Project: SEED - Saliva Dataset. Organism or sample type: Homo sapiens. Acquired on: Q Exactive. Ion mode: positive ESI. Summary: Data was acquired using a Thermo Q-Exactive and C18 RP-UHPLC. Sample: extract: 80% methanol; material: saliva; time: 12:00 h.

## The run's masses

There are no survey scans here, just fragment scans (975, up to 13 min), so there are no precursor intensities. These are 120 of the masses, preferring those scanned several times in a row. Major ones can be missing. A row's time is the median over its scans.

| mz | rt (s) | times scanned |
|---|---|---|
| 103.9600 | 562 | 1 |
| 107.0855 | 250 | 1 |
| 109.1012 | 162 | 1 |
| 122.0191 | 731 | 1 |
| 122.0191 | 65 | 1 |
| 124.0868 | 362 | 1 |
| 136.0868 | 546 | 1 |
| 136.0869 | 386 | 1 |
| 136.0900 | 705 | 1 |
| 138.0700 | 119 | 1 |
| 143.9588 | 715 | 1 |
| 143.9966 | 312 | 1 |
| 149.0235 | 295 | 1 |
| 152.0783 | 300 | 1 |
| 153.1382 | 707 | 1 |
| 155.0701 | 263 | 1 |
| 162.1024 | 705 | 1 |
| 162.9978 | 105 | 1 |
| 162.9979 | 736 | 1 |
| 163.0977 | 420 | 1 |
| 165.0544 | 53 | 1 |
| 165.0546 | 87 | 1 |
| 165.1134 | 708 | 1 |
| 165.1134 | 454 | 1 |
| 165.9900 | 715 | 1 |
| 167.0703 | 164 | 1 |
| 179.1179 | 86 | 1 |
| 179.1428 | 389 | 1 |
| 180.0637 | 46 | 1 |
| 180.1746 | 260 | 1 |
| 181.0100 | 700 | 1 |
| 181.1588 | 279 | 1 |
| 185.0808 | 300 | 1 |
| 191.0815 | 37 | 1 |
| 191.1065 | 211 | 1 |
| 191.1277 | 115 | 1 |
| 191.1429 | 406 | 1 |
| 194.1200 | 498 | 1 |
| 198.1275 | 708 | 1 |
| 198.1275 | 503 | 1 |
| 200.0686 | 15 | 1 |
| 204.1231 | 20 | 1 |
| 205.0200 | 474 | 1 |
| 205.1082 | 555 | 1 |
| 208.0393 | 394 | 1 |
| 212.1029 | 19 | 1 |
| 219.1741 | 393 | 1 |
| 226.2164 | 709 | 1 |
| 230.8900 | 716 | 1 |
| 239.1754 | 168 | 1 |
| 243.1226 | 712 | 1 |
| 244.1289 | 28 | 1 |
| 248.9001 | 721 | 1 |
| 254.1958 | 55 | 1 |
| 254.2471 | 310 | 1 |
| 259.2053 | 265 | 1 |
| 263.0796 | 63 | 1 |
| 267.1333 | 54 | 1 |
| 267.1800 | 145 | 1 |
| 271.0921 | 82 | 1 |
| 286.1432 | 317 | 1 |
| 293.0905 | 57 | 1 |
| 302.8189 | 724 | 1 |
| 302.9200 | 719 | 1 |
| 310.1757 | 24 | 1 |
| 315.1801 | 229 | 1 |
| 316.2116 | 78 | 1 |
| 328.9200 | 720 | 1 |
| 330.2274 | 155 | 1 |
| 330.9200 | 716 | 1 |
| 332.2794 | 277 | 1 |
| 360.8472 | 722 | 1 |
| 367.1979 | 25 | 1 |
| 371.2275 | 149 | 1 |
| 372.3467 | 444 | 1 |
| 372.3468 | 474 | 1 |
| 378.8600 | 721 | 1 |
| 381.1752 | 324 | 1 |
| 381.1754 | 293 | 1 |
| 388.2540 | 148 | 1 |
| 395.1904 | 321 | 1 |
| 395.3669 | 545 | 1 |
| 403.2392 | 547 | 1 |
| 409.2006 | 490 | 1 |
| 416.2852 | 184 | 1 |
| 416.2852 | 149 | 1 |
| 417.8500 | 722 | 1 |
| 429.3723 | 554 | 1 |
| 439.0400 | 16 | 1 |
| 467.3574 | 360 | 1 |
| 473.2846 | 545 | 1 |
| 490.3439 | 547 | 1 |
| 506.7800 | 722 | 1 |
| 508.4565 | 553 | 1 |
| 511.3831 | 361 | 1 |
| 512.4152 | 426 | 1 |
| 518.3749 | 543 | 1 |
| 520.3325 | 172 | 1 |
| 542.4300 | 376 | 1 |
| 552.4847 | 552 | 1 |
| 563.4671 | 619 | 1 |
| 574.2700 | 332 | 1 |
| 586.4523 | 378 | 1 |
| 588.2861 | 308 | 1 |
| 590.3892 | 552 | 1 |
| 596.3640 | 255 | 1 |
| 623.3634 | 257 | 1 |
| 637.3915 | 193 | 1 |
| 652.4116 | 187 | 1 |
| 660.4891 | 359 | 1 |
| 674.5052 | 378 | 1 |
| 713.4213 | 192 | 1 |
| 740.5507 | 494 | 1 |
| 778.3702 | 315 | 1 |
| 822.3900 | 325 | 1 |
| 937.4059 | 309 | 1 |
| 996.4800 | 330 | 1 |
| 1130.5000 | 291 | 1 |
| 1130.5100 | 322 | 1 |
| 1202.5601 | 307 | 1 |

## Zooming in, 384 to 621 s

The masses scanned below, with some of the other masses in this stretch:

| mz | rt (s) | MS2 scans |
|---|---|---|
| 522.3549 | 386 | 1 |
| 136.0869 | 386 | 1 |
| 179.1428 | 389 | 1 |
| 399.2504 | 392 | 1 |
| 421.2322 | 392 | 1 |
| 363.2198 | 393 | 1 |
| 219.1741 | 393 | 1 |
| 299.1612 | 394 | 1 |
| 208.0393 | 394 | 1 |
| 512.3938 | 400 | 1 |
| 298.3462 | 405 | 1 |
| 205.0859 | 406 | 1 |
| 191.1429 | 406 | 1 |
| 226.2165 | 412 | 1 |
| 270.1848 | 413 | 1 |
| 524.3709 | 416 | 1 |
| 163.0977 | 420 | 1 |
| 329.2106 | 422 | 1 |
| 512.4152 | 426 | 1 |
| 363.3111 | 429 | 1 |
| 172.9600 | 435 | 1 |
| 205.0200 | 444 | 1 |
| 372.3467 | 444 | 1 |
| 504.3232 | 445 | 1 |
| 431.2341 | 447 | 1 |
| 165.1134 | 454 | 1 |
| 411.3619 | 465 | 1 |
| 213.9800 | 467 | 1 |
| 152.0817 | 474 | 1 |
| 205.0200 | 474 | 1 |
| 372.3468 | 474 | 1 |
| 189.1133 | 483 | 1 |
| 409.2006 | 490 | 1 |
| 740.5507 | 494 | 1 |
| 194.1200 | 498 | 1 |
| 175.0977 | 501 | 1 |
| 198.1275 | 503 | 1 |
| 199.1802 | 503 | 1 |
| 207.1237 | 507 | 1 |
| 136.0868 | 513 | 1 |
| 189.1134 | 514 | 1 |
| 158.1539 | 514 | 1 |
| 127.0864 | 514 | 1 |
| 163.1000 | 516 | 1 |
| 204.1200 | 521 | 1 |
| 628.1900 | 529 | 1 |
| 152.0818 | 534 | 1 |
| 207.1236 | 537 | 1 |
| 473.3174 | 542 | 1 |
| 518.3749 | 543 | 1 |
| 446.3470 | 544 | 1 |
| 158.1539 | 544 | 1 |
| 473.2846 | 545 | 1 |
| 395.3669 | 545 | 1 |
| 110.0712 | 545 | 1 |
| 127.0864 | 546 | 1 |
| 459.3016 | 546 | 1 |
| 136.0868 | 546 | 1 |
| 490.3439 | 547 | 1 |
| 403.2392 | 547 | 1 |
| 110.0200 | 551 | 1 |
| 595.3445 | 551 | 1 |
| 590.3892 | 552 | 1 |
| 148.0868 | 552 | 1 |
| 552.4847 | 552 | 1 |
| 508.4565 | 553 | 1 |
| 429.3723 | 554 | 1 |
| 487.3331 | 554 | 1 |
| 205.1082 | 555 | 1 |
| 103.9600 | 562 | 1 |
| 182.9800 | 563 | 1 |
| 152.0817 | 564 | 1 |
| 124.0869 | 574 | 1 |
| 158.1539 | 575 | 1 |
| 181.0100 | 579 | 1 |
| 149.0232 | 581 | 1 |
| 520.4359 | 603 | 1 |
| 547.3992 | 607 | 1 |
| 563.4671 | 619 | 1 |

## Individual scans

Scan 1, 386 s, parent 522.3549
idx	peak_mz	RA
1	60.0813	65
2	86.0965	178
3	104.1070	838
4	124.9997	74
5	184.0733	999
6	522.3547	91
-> [M+H]+ of LPC 18:1, C26H52NO7P (rule-based lipid annotation). The chain is known only by its carbons and double bonds.
Peak assignments: 60.0813 C3H10N+; 86.0965 C5H12N+; 104.1070 C5H14NO+; 124.9997 C2H6O4P+; 184.0733 C5H15NO4P+; 522.3547 C26H53NO7P+ (precursor)

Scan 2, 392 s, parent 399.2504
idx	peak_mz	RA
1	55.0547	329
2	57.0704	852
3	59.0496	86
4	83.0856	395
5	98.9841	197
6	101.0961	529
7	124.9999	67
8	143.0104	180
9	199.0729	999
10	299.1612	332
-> Best structure, with high confidence: Tri(butoxyethyl)phosphate, CCCCOCCOP(=O)(OCCOCCCC)OCCOCCCC (C18H39O7P, [M+H]+). Confidence 0.97. Likely class: Organic phosphoric acids and derivatives.
Peak assignments: 55.0547 C4H7+; 57.0704 C4H9+; 59.0496 C3H7O+; 83.0856 C6H11+; 98.9841 H4O4P+; 101.0961 C6H13O+; 124.9999 C2H6O4P+; 143.0104 C2H8O5P+; 199.0729 C6H16O5P+; 299.1612 C12H28O6P+
Structure candidates for C18H39O7P [M+H]+, most likely first: 97% Tri(butoxyethyl)phosphate, CCCCOCCOP(=O)(OCCOCCCC)OCCOCCCC; 3% not listed

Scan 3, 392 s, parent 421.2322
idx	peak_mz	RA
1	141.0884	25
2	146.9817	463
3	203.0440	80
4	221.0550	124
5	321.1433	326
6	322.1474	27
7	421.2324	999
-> Comes out with scan 2, and together they fit one molecule, C18H39O7P, as [M+H]+ there and [M+Na]+ here. That would make the ion C18H39NaO7P+.
Peak assignments: 141.0884 C6H14NaO2+; 146.9817 C2H5NaO4P+; 203.0440 C6H13NaO4P+; 221.0550 C6H15NaO5P+; 321.1433 C12H27NaO6P+; 421.2324 C18H39NaO7P+ (precursor)
Structure candidates for C18H39O7P [M+Na]+, most likely first: 17% Tri(butoxyethyl)phosphate, CCCCOCCOP(=O)(OCCOCCCC)OCCOCCCC; 83% not listed

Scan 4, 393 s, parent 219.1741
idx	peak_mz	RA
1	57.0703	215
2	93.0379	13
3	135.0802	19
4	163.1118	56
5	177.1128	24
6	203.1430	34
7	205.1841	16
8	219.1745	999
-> Likely formula C15H22O ([M+H]+, ion C15H23O+). Confidence 0.97.
Peak assignments: 57.0703 C4H9+; 135.0802 C9H11O+ (C6H12 lost); 163.1118 C11H15O+ (C4H8 lost); 203.1430 C14H19O+ (CH4 lost); 219.1745 C15H23O+ (precursor)
Structure candidates for C15H22O [M+H]+, most likely first: 13% 3,5-Di-tert-butylbenzaldehyde, CC(C)(C)c1cc(C=O)cc(C(C)(C)C)c1; 87% not listed

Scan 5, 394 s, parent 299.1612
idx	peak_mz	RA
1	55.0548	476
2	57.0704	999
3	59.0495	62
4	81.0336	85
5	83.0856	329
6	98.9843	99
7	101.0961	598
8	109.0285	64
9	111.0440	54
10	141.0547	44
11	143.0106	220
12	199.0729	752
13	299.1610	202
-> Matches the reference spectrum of Bis(2-butoxyethyl) hydrogen phosphate. Formula C12H27O6P, ion [M+H]+, structure C(COCCCC)OP(=O)(O)OCCOCCCC.
Peak assignments: 55.0548 C4H7+; 57.0704 C4H9+; 59.0495 C3H7O+; 83.0856 C6H11+; 98.9843 H4O4P+; 101.0961 C6H13O+; 143.0106 C2H8O5P+; 199.0729 C6H16O5P+; 299.1610 C12H28O6P+ (precursor)

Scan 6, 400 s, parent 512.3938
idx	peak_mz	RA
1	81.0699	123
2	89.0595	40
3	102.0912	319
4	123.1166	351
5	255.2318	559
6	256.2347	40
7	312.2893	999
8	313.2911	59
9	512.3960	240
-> Best ion formula, uncertain: C29H54NO6+. Confidence 0.77.
Peak assignments: 81.0699 C6H9+; 102.0912 C5H12NO+; 123.1166 C9H15+; 255.2318 C16H31O2+; 312.2893 C19H38NO2+; 512.3960 C29H54NO6+ (precursor)

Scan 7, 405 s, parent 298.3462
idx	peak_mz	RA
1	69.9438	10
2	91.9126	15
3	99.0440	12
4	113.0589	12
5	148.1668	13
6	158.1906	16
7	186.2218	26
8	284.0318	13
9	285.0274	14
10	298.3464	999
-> Ion formula C20H44N+; adduct and structure open.

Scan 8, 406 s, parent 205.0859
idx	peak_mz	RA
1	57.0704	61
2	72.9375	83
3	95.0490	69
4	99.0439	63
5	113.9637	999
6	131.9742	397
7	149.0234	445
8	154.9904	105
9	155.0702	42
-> Ion formula C12H13O3+; adduct and structure open. This scan alone may not settle the call. Much of the strong signal is not assigned to this ion.

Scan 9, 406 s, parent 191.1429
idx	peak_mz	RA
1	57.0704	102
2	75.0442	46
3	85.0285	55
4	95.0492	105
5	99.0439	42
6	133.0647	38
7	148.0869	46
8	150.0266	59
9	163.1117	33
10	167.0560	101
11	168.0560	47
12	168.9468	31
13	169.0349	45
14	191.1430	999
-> Best ion formula, uncertain: C13H19O+.

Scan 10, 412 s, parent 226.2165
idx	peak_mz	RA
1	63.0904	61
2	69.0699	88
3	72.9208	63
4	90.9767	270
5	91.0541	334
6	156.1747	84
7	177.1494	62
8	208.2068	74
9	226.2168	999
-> Ion formula C14H28NO+; adduct and structure open. Confidence 0.91.
Peak assignments: 69.0699 C5H9+; 91.0541 C7H7+; 156.1747 C10H22N+ (C4H6O lost); 208.2068 C14H26N+ (H2O lost); 226.2168 C14H28NO+ (precursor)
Structure candidates for C14H27NO [M+H]+, most likely first: 20% Koreenceine C, CCCCCCCC(O)CC1=NCCCC1; 80% not listed

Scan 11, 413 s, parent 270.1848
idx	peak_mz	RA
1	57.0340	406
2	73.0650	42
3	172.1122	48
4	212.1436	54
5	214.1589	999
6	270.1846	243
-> Likely formula C18H23NO ([M+H]+, ion C18H24NO+). Confidence 0.96.
Peak assignments: 57.0340 C3H5O+; 73.0650 C4H9O+; 172.1122 C12H14N+ (C6H10O lost); 212.1436 C15H18N+ (C3H6O lost); 214.1589 C15H20N+ (C3H4O lost); 270.1846 C18H24NO+ (precursor)

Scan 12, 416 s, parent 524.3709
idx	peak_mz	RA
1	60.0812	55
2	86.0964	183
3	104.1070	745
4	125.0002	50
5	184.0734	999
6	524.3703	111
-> [M+H]+ of LPC 18:0, C26H54NO7P (rule-based lipid annotation).
Peak assignments: 60.0812 C3H10N+; 86.0964 C5H12N+; 104.1070 C5H14NO+; 125.0002 C2H6O4P+; 184.0734 C5H15NO4P+; 524.3703 C26H55NO7P+ (precursor)

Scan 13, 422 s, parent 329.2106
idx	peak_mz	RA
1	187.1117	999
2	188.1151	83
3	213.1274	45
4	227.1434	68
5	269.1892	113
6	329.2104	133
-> Likely formula C21H28O3 ([M+H]+, ion C21H29O3+). Confidence 0.98. Likely class: Prenol lipids.
Peak assignments: 187.1117 C13H15O+; 213.1274 C15H17O+; 227.1434 C16H19O+; 269.1892 C19H25O+ (C2H4O2 lost); 329.2104 C21H29O3+ (precursor)
Structure candidates for C21H28O3 [M+H]+, most likely first: 49% methyl 7-oxodehydroabietate, COC(=O)C1(C)CCCC2(C)c3ccc(C(C)C)cc3C(=O)CC12; 14% COC(=O)C1(C)CCCC2(C)c3cc(O)c(C(C)C)cc3C=CC12; 6% C=C(C)c1cc(O)cc2c1CCC1C(C)(C(=O)OC)CCCC21C; 31% not listed

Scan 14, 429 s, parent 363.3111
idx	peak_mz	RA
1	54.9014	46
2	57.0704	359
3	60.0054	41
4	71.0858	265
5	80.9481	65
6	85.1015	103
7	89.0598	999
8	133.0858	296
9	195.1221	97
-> Tentative: 3,6,9,12-Tetraoxatetracosan-1-ol (C20H42O5, [M+H]+), C(COCCO)OCCOCCOCCCCCCCCCCCC, or a close isomer. Chain isomers are possible.
Peak assignments: 57.0704 C4H9+; 71.0858 C5H11+; 85.1015 C6H13+; 195.1221 C8H19O5+

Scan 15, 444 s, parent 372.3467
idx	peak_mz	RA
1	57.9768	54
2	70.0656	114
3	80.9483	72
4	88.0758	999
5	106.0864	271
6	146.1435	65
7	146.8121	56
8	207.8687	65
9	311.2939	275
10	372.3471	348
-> Likely formula C22H45NO3 ([M+H]+, ion C22H46NO3+). Confidence 0.97. Likely class: Fatty Acyls.
Peak assignments: 70.0656 C4H8N+; 88.0758 C4H10NO+; 106.0864 C4H12NO2+; 311.2939 C20H39O2+ (C2H7NO lost); 372.3471 C22H46NO3+ (precursor)
Structure candidates for C22H45NO3 [M+H]+, most likely first: 28% N,N-bis(2-hydroxyethyl)octadecanamide, CCCCCCCCCCCCCCCCCC(=O)N(CCO)CCO; 24% 2-(2-hydroxyethylamino)ethyl octadecanoate, CCCCCCCCCCCCCCCCCC(=O)OCCNCCO; 48% not listed

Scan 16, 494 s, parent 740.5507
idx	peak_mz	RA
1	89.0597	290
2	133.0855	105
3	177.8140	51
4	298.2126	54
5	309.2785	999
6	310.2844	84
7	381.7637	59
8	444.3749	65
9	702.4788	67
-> Likely formula C38H74O12 ([M+NH4]+, ion C38H78NO12+). Confidence 0.97. Likely class: Fatty Acyls.
Peak assignments: 89.0597 C4H9O2+; 133.0855 C6H13O3+; 309.2785 C20H37O2+
Structure candidates for C38H74O12 [M+NH4]+, most likely first: 22% CCCCCCCCC=CCCCCCCCC(=O)OCCOCCOCCOCCOCCOCCOCCOCCOCCOCCO (in silico); 78% not listed

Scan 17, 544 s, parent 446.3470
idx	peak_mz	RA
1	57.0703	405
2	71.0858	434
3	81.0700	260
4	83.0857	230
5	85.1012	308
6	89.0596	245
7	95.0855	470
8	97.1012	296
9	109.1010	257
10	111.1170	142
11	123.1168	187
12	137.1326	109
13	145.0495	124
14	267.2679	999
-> Likely formula C24H44O6 ([M+NH4]+, ion C24H48NO6+). Confidence 1.00. Likely class: Carboxylic acids and derivatives.
Peak assignments: 57.0703 C4H9+; 71.0858 C5H11+; 81.0700 C6H9+; 83.0857 C6H11+; 85.1012 C6H13+; 95.0855 C7H11+; 97.1012 C7H13+; 109.1010 C8H13+; 111.1170 C8H15+; 123.1168 C9H15+; 137.1326 C10H17+; 145.0495 C6H9O4+; 267.2679 C18H35O+
Structure candidates for C24H44O6 [M+NH4]+, most likely first: 48% Stearolac, CCCCCCCCCCCCCCCCCC(=O)OC(C)C(=O)OC(C)C(=O)O; 18% 2-[2-(16-methylheptadecanoyloxy)propanoyloxy]propanoic acid, CC(C)CCCCCCCCCCCCCCC(=O)OC(C)C(=O)OC(C)C(=O)O; 6% 2-(2-hydroxypropanoyloxy)propanoyl octadecanoate, CCCCCCCCCCCCCCCCCC(=O)OC(=O)C(C)OC(=O)C(C)O; 4% 2-(2-hydroxypropanoyloxy)-2-methyl-3-oxoicosanoic acid, CCCCCCCCCCCCCCCCCC(=O)C(C)(OC(=O)C(C)O)C(=O)O; 24% not listed

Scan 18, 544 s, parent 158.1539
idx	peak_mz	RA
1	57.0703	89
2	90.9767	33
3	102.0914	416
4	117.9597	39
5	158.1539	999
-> Likely formula C9H19NO ([M+H]+, ion C9H20NO+). Confidence 0.97.
Peak assignments: 57.0703 C4H9+; 102.0914 C5H12NO+ (C4H8 lost); 158.1539 C9H20NO+ (precursor)

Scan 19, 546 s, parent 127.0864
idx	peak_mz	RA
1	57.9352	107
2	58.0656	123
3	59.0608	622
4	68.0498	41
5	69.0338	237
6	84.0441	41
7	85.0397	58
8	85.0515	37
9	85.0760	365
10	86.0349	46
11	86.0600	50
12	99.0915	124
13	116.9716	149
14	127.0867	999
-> Likely formula C6H10N2O ([M+H]+, ion C6H11N2O+). Confidence 0.90.
Peak assignments: 58.0656 C3H8N+ (C3H3NO lost); 59.0608 C2H7N2+ (C4H4O lost); 68.0498 C4H6N+ (C2H5NO lost); 69.0338 C4H5O+ (C2H6N2 lost); 84.0441 C4H6NO+ (C2H5N lost); 85.0397 C3H5N2O+ (C3H6 lost); 85.0760 C4H9N2+ (C2H2O lost); 86.0600 C4H8NO+ (C2H3N lost); 99.0915 C5H11N2+ (CO lost); 127.0867 C6H11N2O+ (precursor)
Structure candidates for C6H10N2O [M+H]+, most likely first: 45% 2,4-dimethyl-4,5-dihydro-1H-pyrimidin-6-one, CC1=NC(C)CC(=O)N1; 6% 2-methyl-1,4,5,6-tetrahydro-1,3-diazepin-7-one, CC1=NCCCC(=O)N1; 49% not listed

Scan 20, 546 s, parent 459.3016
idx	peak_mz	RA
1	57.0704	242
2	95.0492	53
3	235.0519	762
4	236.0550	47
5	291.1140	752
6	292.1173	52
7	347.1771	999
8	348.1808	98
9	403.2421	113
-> Likely formula C28H43O3P ([M+H]+, ion C28H44O3P+). Confidence 0.91. Likely class: Benzene and substituted derivatives.
Peak assignments: 57.0704 C4H9+; 235.0519 C12H12O3P+; 291.1140 C16H20O3P+; 347.1771 C20H28O3P+
Structure candidates for C28H43O3P [M+H]+, most likely first: 49% bis(2,4-ditert-butylphenyl) hydrogen phosphite, CC(C)(C)c1ccc(OP(O)Oc2ccc(C(C)(C)C)cc2C(C)(C)C)c(C(C)(C)C)c1; 3% bis(3,5-ditert-butylphenyl) hydrogen phosphite, CC(C)(C)c1cc(OP(O)Oc2cc(C(C)(C)C)cc(C(C)(C)C)c2)cc(C(C)(C)C)c1; 3% bis(3,4-ditert-butylphenyl) hydrogen phosphite, CC(C)(C)c1ccc(OP(O)Oc2ccc(C(C)(C)C)c(C(C)(C)C)c2)cc1C(C)(C)C; 45% not listed

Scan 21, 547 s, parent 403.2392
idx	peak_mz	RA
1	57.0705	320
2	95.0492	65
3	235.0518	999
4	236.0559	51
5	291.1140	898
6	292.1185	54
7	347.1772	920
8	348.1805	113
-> Likely formula C24H35O3P ([M+H]+, ion C24H36O3P+). Confidence 0.97. Likely class: Benzene and substituted derivatives.
Peak assignments: 57.0705 C4H9+; 235.0518 C12H12O3P+; 291.1140 C16H20O3P+; 347.1772 C20H28O3P+ (C4H8 lost)
Structure candidates for C24H35O3P [M+H]+, most likely first: 12% CC(C)(C)c1ccc(OP(O)Oc2ccc(C(C)(C)C)cc2C(C)(C)C)cc1; 9% CC(C)(C)c1ccc(OP(O)Oc2ccccc2C(C)(C)C)c(C(C)(C)C)c1; 4% CCCCOP(Oc1ccc(C(C)(C)C)cc1)Oc1ccc(C(C)(C)C)cc1 (in silico); 75% not listed

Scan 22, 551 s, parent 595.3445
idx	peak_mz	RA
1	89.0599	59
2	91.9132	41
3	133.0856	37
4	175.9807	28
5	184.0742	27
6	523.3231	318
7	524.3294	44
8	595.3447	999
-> Best ion formula, uncertain: C30H52NaO10+. Confidence 0.51.
Peak assignments: 89.0599 C4H9O2+; 133.0856 C6H13O3+; 523.3231 C27H48NaO8+ (C3H4O2 lost); 595.3447 C30H52NaO10+ (precursor)
Structure candidates for C30H52O10 [M+Na]+, most likely first: 42% CC(C)CCCCCCCCCCCCCCC(=O)OC(C)C(=O)OC(C)C(=O)OC(C)C(=O)OC(C)C(=O)O; 58% not listed

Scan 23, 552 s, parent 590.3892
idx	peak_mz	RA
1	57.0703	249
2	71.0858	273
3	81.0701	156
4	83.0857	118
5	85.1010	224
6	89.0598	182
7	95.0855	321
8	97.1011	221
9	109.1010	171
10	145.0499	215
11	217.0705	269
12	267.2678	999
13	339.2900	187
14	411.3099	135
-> Ranked ion formulas (unconfirmed): C30H56NO10+, score 0.73. If C30H56NO10+: peaks explained: 411.3099 C24H43O5+, 339.2900 C21H39O3+, 267.2678 C18H35O+, 217.0705 C9H13O6+, 145.0499 C6H9O4+, 109.1010 C8H13+, 97.1011 C7H13+, 95.0855 C7H11+, 89.0598 C4H9O2+, 85.1010 C6H13+, 83.0857 C6H11+, 81.0701 C6H9+, 71.0858 C5H11+, 57.0703 C4H9+.

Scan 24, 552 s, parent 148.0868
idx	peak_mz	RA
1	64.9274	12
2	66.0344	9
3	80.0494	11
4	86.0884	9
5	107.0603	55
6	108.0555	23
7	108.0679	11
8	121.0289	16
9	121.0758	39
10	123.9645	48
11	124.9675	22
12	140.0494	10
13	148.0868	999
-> Ion formula C8H10N3+; adduct and structure open. Confidence 1.00.
Peak assignments: 66.0344 C4H4N+ (C4H6N2 lost); 80.0494 C5H6N+ (C3H4N2 lost); 107.0603 C6H7N2+ (C2H3N lost); 108.0555 C5H6N3+ (C3H4 lost); 108.0679 C6H8N2+•; 121.0758 C7H9N2+ (HCN lost); 148.0868 C8H10N3+ (precursor)

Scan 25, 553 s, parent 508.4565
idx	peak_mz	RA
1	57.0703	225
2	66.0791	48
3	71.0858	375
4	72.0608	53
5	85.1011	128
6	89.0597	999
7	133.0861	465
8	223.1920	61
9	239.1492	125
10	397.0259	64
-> Likely formula C28H58O6 ([M+NH4]+, ion C28H62NO6+). Confidence 0.92. Likely class: Organooxygen compounds.
Peak assignments: 57.0703 C4H9+; 71.0858 C5H11+; 85.1011 C6H13+; 239.1492 C10H23O6+
Structure candidates for C28H58O6 [M+NH4]+, most likely first: 49% 2-[2-[2-[2-(2-octadecoxyethoxy)ethoxy]ethoxy]ethoxy]ethanol, CCCCCCCCCCCCCCCCCCOCCOCCOCCOCCOCCO; 51% not listed

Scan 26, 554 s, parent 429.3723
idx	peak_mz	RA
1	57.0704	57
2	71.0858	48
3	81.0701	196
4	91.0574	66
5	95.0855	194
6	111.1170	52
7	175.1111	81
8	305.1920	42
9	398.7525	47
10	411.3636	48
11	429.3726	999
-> Ion formula C29H49O2+; adduct and structure open. Confidence 0.99. Likely class: Steroids and steroid derivatives.
Peak assignments: 57.0704 C4H9+; 71.0858 C5H11+; 81.0701 C6H9+; 95.0855 C7H11+; 111.1170 C8H15+; 175.1111 C12H15O+; 411.3636 C29H47O+ (H2O lost); 429.3726 C29H49O2+ (precursor)

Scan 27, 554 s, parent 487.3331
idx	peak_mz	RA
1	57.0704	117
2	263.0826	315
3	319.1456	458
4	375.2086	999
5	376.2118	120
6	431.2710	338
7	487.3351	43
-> Likely formula C30H47O3P ([M+H]+, ion C30H48O3P+). Confidence 0.97. Likely class: Benzene and substituted derivatives.
Peak assignments: 57.0704 C4H9+; 263.0826 C14H16O3P+; 319.1456 C18H24O3P+; 375.2086 C22H32O3P+; 431.2710 C26H40O3P+ (C4H8 lost); 487.3351 C30H48O3P+ (precursor)
Structure candidates for C30H47O3P [M+H]+, most likely first: 8% CCP(=O)(Oc1ccc(C(C)(C)C)cc1C(C)(C)C)Oc1ccc(C(C)(C)C)cc1C(C)(C)C (in silico); 6% bis(2,4-ditert-butyl-6-methylphenyl) hydrogen phosphite, Cc1cc(C(C)(C)C)cc(C(C)(C)C)c1OP(O)Oc1c(C)cc(C(C)(C)C)cc1C(C)(C)C; 4% bis(2,4-ditert-butylphenyl) ethyl phosphite, CCOP(Oc1ccc(C(C)(C)C)cc1C(C)(C)C)Oc1ccc(C(C)(C)C)cc1C(C)(C)C; 4% bis(2,6-ditert-butyl-4-methylphenyl) hydrogen phosphite, Cc1cc(C(C)(C)C)c(OP(O)Oc2c(C(C)(C)C)cc(C)cc2C(C)(C)C)c(C(C)(C)C)c1; 78% not listed

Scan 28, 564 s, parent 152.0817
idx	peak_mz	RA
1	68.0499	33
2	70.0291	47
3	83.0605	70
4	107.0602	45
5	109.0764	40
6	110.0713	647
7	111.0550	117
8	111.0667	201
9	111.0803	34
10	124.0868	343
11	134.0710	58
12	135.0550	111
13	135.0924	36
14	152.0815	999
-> Ion formula C7H10N3O+; adduct and structure open. Confidence 1.00.
Peak assignments: 68.0499 C4H6N+ (C3H4N2O lost); 70.0291 C3H4NO+ (C4H6N2 lost); 83.0605 C4H7N2+ (C3H3NO lost); 107.0602 C6H7N2+ (CH3NO lost); 109.0764 C6H9N2+ (HNCO lost); 110.0713 C5H8N3+ (C2H2O lost); 111.0550 C5H7N2O+ (C2H3N lost); 124.0868 C6H10N3+ (CO lost); 134.0710 C7H8N3+ (H2O lost); 135.0550 C7H7N2O+ (NH3 lost); 152.0815 C7H10N3O+ (precursor)

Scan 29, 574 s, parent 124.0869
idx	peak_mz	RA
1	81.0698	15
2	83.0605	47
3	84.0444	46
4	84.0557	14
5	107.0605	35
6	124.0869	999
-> Ion formula C6H10N3+; adduct and structure open. Confidence 1.00. Likely class: Diazines.
Peak assignments: 83.0605 C4H7N2+ (C2H3N lost); 84.0557 C3H6N3+ (C3H4 lost); 107.0605 C6H7N2+ (NH3 lost); 124.0869 C6H10N3+ (precursor)

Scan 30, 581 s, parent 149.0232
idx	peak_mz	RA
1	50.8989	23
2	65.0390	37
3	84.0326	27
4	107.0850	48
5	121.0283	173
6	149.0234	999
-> Ion formula C8H5O3+; adduct and structure open. Confidence 1.00.
Peak assignments: 65.0390 C5H5+ (C3O3 lost); 121.0283 C7H5O2+ (CO lost); 149.0234 C8H5O3+ (precursor)

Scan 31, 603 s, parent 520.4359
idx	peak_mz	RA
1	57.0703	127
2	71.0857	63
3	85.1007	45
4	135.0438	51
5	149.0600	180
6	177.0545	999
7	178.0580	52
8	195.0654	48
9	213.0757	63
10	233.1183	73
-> Likely formula C32H54O4 ([M+NH4]+, ion C32H58NO4+). Confidence 0.98.
Peak assignments: 57.0703 C4H9+; 71.0857 C5H11+; 85.1007 C6H13+; 135.0438 C8H7O2+; 149.0600 C9H9O2+; 177.0545 C10H9O3+; 195.0654 C10H11O4+; 233.1183 C14H17O3+

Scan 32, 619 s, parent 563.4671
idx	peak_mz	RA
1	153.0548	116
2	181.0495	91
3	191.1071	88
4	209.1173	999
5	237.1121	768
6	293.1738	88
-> Ion formula C35H63O5+; adduct and structure open. Confidence 0.98.
Peak assignments: 153.0548 C8H9O3+; 181.0495 C9H9O4+; 191.1071 C12H15O2+; 209.1173 C12H17O3+; 237.1121 C13H17O4+; 293.1738 C17H25O4+

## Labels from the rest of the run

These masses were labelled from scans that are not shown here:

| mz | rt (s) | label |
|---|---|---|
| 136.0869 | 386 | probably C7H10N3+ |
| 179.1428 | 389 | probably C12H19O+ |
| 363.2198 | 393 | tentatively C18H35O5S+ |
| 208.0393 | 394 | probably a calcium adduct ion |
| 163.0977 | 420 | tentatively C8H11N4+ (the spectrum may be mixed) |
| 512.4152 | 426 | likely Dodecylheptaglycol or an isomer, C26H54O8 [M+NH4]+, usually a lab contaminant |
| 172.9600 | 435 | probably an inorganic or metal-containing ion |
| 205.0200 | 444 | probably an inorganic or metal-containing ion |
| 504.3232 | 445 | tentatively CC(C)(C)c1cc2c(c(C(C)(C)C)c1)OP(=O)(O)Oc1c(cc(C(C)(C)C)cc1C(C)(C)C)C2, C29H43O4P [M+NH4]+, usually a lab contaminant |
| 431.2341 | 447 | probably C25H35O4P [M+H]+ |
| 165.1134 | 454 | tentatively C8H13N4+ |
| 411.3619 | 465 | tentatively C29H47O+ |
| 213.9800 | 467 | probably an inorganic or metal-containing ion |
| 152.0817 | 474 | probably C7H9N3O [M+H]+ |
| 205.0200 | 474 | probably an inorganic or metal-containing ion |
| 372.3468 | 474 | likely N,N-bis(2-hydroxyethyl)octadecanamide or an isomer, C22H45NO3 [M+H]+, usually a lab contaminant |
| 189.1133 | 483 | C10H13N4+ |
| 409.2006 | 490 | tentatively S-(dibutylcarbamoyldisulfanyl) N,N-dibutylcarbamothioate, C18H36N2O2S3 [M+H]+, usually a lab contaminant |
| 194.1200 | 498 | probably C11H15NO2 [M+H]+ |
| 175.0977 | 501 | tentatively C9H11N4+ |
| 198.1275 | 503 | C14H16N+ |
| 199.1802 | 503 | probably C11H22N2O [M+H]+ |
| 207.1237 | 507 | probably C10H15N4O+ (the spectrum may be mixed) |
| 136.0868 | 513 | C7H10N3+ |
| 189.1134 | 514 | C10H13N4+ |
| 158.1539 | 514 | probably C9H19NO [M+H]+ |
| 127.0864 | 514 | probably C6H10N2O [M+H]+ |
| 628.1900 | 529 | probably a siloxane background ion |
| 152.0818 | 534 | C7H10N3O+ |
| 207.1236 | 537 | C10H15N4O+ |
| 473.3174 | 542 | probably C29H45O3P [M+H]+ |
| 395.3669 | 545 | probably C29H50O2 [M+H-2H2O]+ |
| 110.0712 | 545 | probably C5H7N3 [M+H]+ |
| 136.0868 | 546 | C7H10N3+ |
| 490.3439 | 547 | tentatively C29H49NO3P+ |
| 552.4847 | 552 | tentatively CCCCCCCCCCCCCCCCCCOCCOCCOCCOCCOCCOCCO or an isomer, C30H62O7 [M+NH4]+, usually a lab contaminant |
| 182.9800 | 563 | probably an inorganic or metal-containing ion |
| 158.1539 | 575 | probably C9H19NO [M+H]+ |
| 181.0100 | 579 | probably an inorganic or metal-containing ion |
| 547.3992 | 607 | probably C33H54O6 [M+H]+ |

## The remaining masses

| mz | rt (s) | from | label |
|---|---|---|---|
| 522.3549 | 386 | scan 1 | LPC 18:1, C26H52NO7P [M+H]+ |
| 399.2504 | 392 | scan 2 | Tri(butoxyethyl)phosphate, C18H39O7P [M+H]+, usually a lab contaminant |
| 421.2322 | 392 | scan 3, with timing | probably [M+Na]+ of the molecule that gives 399.2504 (Tri(butoxyethyl)phosphate), usually a lab contaminant |
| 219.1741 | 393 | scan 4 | probably C15H22O [M+H]+ |
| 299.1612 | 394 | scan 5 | putatively Bis(2-butoxyethyl) hydrogen phosphate, C12H27O6P [M+H]+, usually a lab contaminant |
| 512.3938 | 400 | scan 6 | tentatively C29H54NO6+ |
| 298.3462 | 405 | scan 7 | probably C20H44N+ |
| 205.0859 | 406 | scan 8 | probably C12H13O3+ (the spectrum may be mixed) |
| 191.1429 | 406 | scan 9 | tentatively C13H19O+ |
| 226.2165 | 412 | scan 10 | C14H28NO+ |
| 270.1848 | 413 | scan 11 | probably C18H23NO [M+H]+ |
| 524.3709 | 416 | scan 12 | LPC 18:0, C26H54NO7P [M+H]+ |
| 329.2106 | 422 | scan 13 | probably C21H28O3 [M+H]+ |
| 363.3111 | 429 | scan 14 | tentatively 3,6,9,12-Tetraoxatetracosan-1-ol or an isomer, C20H42O5 [M+H]+, usually a lab contaminant |
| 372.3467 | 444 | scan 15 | probably C22H45NO3 [M+H]+ |
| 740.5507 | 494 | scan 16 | probably C38H74O12 [M+NH4]+ |
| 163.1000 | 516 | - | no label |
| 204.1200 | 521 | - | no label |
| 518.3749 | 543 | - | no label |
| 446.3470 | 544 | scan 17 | probably C24H44O6 [M+NH4]+ |
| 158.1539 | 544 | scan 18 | probably C9H19NO [M+H]+ |
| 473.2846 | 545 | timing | probably [M+2Na-H]+ of the molecule that gives 446.3470 (C24H44O6) |
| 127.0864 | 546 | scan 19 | probably C6H10N2O [M+H]+ |
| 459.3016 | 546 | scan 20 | probably C28H43O3P [M+H]+ |
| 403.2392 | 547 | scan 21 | probably C24H35O3P [M+H]+ |
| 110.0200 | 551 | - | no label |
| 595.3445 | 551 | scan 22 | tentatively C30H52NaO10+ |
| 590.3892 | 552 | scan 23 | no label |
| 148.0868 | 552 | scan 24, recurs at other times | C8H10N3+ (perhaps background, or a peak's tail) |
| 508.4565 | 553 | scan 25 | probably C28H58O6 [M+NH4]+ |
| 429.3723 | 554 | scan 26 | C29H49O2+ |
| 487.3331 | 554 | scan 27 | probably C30H47O3P [M+H]+ |
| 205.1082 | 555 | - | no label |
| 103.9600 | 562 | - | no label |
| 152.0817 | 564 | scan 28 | C7H10N3O+ |
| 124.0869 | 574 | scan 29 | C6H10N3+ |
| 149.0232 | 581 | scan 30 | C8H5O3+ |
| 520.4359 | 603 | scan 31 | probably C32H54O4 [M+NH4]+ |
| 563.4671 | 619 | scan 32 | C35H63O5+ |

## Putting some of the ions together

- At 392 s, 2 masses probably come from one molecule, Tri(butoxyethyl)phosphate (C18H39O7P), usually a lab contaminant: 399.2504 [M+H]+ and 421.2322 [M+Na]+.
- At 544 s, 2 masses probably come from one molecule, C24H44O6: 446.3470 [M+NH4]+ and 473.2846 [M+2Na-H]+.